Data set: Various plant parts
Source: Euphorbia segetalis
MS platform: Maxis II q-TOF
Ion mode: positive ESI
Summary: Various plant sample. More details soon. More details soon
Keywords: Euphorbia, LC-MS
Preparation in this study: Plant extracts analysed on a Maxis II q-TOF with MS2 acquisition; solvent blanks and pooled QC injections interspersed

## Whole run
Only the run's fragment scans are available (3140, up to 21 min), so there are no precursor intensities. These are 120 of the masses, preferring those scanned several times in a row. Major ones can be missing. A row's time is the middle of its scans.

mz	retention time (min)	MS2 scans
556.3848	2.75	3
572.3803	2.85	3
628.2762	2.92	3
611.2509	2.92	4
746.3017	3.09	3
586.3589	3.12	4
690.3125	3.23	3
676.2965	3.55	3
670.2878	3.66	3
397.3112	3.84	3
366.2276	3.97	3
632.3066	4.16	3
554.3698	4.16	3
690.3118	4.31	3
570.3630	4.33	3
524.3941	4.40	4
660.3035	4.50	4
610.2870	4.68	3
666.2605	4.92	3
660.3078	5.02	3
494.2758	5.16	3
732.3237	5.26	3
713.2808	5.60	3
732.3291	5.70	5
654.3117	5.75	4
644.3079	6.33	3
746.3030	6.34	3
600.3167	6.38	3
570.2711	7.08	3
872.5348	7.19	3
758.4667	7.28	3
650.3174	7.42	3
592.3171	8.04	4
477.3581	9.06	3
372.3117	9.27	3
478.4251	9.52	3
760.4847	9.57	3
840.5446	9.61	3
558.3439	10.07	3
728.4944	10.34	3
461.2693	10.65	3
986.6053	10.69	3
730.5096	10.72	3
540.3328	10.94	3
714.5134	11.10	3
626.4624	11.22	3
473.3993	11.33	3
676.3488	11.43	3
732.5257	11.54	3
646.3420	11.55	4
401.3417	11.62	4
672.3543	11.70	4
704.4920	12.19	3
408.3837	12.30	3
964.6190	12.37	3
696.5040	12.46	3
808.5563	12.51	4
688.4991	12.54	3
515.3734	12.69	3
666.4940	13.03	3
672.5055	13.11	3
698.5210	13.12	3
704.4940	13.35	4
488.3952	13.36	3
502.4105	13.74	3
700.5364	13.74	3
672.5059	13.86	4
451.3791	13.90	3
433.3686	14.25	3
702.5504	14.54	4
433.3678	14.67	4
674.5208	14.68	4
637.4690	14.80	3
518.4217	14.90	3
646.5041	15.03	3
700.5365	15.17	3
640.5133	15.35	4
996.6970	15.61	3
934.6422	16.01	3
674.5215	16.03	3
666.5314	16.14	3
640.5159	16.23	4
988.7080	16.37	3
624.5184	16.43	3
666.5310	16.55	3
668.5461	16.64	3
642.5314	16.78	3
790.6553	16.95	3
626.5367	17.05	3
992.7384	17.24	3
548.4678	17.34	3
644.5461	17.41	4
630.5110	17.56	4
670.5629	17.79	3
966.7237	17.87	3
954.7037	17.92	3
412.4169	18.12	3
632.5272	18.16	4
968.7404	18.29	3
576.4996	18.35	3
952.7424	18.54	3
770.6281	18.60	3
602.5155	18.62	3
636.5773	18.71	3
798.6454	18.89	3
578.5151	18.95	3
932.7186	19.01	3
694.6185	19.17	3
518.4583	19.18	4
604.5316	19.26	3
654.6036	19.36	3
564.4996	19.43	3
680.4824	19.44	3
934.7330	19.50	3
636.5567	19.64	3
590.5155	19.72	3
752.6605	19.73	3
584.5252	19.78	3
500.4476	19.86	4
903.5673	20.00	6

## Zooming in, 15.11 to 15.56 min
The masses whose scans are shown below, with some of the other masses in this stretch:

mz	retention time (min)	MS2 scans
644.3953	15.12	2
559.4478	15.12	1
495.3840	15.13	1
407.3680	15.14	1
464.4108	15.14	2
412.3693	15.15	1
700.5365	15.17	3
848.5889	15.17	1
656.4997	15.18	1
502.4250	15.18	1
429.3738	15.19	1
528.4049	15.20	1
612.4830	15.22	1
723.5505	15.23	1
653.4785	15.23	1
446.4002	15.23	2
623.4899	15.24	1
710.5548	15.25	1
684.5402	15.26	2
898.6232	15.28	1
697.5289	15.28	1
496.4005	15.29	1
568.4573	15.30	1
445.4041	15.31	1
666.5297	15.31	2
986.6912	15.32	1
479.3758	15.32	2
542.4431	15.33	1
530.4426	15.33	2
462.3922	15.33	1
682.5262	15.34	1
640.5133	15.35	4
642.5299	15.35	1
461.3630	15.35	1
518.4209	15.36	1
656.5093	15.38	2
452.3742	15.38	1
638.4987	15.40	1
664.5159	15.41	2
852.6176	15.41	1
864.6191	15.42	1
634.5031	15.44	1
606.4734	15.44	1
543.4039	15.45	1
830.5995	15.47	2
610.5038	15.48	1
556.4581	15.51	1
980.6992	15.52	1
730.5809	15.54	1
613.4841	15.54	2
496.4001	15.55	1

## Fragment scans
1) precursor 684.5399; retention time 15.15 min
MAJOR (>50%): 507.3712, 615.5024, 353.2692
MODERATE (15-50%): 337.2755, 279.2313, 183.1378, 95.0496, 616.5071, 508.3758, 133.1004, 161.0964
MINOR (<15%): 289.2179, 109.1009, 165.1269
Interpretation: Best ion formula, uncertain: C39H74NO8+. This scan alone may not settle the call. Confidence 0.71.
Assigned peaks:
- 95.0496 C6H7O+
- 109.1009 C8H13+
- 161.0964 C11H13O+
- 165.1269 C11H17O+
- 183.1378 C11H19O2+
- 279.2313 C18H31O2+
- 337.2755 C24H35N+•
- 353.2692 C21H37O4+

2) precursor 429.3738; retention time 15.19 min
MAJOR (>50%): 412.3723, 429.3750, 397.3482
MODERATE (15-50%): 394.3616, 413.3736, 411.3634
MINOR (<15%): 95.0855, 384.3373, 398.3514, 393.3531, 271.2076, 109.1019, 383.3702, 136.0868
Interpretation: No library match. No formula scored well. Small ions: 95.0855 C7H11+.

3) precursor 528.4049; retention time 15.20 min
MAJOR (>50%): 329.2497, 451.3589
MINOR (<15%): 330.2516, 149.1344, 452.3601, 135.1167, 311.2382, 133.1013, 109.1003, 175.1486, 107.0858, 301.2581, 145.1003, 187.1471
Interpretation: Best ion formula, uncertain: C33H54NO4+.

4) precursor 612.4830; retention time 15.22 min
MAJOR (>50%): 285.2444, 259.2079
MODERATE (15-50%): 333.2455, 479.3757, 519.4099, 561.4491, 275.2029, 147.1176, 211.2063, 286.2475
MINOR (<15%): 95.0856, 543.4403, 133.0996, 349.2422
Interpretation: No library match. No formula scored well. Small ions: 95.0856 C7H11+.

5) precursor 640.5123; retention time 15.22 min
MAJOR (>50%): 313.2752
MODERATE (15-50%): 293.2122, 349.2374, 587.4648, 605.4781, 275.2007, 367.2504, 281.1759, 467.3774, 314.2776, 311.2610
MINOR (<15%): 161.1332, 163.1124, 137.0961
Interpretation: Composition C37H70NO7+; not identified further. Confidence 0.97.
Assigned peaks:
- 137.0961 C9H13O+
- 275.2007 C18H27O2+
- 281.1759 C19H23NO+•
- 293.2122 C21H27N+•
- 311.2610 C22H33N+•
- 313.2752 C22H35N+•
- 349.2374 C21H33O4+
- 587.4648 C37H63O5+ loss of 2 H2O + NH3
- 605.4781 C37H65O6+ loss of H2O + NH3

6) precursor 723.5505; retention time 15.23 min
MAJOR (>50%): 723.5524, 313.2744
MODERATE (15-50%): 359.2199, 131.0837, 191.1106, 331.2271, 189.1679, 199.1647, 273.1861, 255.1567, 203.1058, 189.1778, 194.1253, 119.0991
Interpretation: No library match. No formula scored well.

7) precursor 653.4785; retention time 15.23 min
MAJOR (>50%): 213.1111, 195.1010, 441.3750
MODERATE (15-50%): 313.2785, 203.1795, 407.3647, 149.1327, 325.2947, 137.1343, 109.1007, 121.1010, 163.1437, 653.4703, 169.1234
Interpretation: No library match. No formula scored well. Small ions: 163.1437 C7H19N2O2+, 149.1327 C11H17+, 109.1007 C8H13+.

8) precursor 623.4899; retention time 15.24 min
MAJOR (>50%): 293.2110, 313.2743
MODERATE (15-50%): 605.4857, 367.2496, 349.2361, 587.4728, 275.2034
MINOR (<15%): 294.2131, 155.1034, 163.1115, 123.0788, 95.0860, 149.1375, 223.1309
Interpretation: Best ion formula, uncertain: C37H67O7+. This scan alone may not settle the call. Confidence 0.80.
Assigned peaks:
- 95.0860 C7H11+
- 163.1115 C11H15O+
- 293.2110 C18H29O3+
- 313.2743 C19H37O3+
- 349.2361 C21H33O4+

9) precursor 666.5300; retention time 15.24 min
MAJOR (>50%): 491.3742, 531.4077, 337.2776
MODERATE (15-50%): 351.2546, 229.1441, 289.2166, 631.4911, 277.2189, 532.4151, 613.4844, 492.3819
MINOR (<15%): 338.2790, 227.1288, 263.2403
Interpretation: Best ion formula, uncertain: C39H72NO7+. This scan alone may not settle the call.

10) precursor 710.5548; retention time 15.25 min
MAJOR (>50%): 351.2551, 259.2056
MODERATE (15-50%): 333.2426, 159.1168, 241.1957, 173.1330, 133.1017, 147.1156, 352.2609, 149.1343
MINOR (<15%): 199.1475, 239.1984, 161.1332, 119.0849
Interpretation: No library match. No formula scored well. Small ions: 159.1168 C12H15+, 119.0849 C9H11+.

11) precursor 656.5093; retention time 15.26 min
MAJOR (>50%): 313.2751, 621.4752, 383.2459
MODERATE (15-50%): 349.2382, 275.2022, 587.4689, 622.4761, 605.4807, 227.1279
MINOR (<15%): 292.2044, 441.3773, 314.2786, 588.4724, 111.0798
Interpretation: Composition C37H70NO8+; not identified further.

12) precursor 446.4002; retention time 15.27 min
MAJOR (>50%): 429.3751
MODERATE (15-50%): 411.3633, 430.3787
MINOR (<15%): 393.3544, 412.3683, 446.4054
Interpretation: Composition C29H52NO2+; not identified further. This scan alone may not settle the call.

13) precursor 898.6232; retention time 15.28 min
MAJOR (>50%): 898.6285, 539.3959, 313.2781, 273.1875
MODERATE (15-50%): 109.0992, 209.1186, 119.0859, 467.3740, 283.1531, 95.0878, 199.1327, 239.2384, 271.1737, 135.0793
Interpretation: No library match. No formula scored well. Small ions: 119.0859 C9H11+.

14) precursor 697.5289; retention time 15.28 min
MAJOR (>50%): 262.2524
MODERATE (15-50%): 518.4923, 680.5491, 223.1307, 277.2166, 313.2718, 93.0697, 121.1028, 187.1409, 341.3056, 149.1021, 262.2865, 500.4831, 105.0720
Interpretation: Best ion formula, uncertain: C39H74N2O6P+.

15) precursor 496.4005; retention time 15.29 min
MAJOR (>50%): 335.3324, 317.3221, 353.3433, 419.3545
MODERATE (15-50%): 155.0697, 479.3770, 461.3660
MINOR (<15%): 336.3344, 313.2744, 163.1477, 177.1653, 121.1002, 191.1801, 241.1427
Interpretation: Best ion formula, uncertain: C29H54NO5+. This scan alone may not settle the call.

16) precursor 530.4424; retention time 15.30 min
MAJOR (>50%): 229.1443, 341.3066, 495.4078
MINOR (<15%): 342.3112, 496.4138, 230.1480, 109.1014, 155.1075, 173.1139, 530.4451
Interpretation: Composition C30H60NO6+; not identified further. This scan alone may not settle the call.

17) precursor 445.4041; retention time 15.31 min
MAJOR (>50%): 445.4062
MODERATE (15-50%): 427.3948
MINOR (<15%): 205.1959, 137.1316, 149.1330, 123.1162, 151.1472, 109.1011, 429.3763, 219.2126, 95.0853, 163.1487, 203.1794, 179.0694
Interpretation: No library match. No formula scored well. Small ions: 151.1472 C11H19+, 137.1316 C10H17+, 123.1162 C9H15+, 109.1011 C8H13+, 95.0853 C7H11+.

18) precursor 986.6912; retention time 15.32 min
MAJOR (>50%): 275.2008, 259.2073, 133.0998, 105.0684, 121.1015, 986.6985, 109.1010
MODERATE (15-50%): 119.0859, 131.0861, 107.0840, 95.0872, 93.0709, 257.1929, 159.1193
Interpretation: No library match. No formula scored well. Small ions: 119.0859 C9H11+, 109.1010 C8H13+.

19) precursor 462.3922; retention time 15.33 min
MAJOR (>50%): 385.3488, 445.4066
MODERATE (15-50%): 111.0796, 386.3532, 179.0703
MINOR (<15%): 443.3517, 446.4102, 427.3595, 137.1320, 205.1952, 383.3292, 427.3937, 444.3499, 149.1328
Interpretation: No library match. No formula scored well. Small ions: 149.1328 C11H17+, 137.1320 C10H17+.

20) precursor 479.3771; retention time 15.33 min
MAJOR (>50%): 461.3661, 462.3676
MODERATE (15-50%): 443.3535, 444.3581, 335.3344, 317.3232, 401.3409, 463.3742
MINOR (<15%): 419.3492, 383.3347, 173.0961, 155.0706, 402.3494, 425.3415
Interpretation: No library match. No formula scored well. Losses from the precursor: H2O to 461.3661, 2 H2O to 443.3535, C6H10O5 to 317.3232. Small ions: 155.0706 C8H11O3+.

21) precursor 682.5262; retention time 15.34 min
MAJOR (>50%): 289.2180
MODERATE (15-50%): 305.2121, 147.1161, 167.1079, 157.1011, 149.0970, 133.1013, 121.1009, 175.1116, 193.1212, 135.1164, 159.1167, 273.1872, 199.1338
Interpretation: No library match. No formula scored well. Small ions: 159.1167 C12H15+, 157.1011 C12H13+, 147.1161 C11H15+, 135.1164 C10H15+.

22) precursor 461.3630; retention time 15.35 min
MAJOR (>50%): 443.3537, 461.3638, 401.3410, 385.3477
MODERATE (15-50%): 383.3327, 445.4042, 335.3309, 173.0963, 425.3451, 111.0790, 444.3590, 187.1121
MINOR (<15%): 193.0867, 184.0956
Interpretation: Composition C29H49O4+; not identified further.

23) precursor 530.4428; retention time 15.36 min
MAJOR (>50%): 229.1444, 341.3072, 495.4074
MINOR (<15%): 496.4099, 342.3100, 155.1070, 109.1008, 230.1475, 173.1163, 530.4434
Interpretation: Composition C30H60NO6+; not identified further. This scan alone may not settle the call.

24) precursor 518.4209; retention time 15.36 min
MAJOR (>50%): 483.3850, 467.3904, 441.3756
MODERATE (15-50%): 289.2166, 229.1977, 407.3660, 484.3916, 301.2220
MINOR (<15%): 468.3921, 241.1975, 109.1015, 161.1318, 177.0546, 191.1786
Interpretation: Best ion formula, uncertain: C32H56NO4+. This scan alone may not settle the call.

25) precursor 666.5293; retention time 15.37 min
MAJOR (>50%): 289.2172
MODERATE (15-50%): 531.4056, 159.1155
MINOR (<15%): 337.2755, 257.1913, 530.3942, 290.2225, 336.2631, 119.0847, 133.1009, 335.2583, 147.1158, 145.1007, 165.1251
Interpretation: Best ion formula, uncertain: C39H72NO7+. This scan alone may not settle the call.

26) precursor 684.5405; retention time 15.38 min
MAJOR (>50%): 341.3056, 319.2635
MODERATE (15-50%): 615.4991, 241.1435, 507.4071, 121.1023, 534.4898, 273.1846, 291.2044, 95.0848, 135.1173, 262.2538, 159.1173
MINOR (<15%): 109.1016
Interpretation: C39H74NO8+; most likely C39H70O8 as [M+NH4]+. No structure assigned. Confidence 0.75.
Assigned peaks:
- 95.0848 C7H11+
- 109.1016 C8H13+
- 135.1173 C10H15+
- 159.1173 C12H15+
- 241.1435 C13H21O4+
- 273.1846 C18H25O2+
- 319.2635 C21H35O2+
- 341.3056 C21H41O3+

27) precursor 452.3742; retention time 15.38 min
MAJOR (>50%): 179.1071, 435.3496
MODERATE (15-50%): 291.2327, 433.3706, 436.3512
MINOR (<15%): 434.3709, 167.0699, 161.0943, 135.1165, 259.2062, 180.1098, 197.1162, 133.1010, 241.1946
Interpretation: C27H50NO4+; most likely C27H46O4 as [M+NH4]+. No structure assigned.

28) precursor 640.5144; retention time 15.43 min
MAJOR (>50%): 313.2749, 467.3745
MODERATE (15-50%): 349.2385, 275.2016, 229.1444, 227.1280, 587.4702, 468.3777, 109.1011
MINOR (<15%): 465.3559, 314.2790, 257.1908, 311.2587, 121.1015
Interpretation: Composition C37H70NO7+; not identified further. This scan alone may not settle the call.

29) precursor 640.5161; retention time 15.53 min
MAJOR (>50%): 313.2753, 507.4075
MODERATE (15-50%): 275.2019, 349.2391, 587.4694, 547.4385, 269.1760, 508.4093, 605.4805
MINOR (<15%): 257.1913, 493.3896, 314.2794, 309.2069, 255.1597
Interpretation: Composition C37H70NO7+; not identified further. Confidence 0.97.
Assigned peaks:
- 269.1760 C18H23NO+•
- 313.2753 C22H35N+•
- 349.2391 C24H31NO+•
- 493.3896 C30H53O5+ loss of C7H17NO2
- 507.4075 C34H53NO2+•

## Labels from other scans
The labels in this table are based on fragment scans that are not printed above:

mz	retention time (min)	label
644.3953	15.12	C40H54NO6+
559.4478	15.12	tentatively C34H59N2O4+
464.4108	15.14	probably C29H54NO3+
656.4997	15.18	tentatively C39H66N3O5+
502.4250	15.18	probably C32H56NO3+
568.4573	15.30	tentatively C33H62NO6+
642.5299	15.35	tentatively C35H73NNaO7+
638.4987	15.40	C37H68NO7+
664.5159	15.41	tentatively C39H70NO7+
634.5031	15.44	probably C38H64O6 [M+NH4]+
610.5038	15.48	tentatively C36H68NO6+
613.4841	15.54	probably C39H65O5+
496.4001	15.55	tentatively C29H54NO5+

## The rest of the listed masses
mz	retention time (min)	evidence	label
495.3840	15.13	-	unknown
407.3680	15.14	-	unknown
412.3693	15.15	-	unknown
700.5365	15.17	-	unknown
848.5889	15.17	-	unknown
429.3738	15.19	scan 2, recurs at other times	unknown (perhaps background, or a peak's tail)
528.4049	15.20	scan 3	tentatively C33H54NO4+
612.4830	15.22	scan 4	unknown
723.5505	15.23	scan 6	unknown
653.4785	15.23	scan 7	unknown
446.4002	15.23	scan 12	probably C29H52NO2+
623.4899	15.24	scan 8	tentatively C37H67O7+
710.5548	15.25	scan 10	unknown
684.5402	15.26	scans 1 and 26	probably C39H70O8 [M+NH4]+
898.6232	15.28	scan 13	unknown
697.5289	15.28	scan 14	tentatively C39H74N2O6P+
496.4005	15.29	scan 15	tentatively C29H54NO5+
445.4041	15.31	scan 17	unknown
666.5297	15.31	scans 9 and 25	tentatively C39H72NO7+
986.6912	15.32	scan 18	unknown
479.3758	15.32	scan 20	unknown
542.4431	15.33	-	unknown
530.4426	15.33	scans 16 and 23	probably C30H60NO6+
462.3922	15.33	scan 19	unknown
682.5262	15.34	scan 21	unknown
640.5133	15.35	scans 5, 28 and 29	C37H70NO7+
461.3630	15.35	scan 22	probably C29H49O4+
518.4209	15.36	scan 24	tentatively C32H56NO4+
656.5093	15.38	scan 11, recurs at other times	probably C37H70NO8+ (perhaps background, or a peak's tail)
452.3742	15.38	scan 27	probably C27H46O4 [M+NH4]+
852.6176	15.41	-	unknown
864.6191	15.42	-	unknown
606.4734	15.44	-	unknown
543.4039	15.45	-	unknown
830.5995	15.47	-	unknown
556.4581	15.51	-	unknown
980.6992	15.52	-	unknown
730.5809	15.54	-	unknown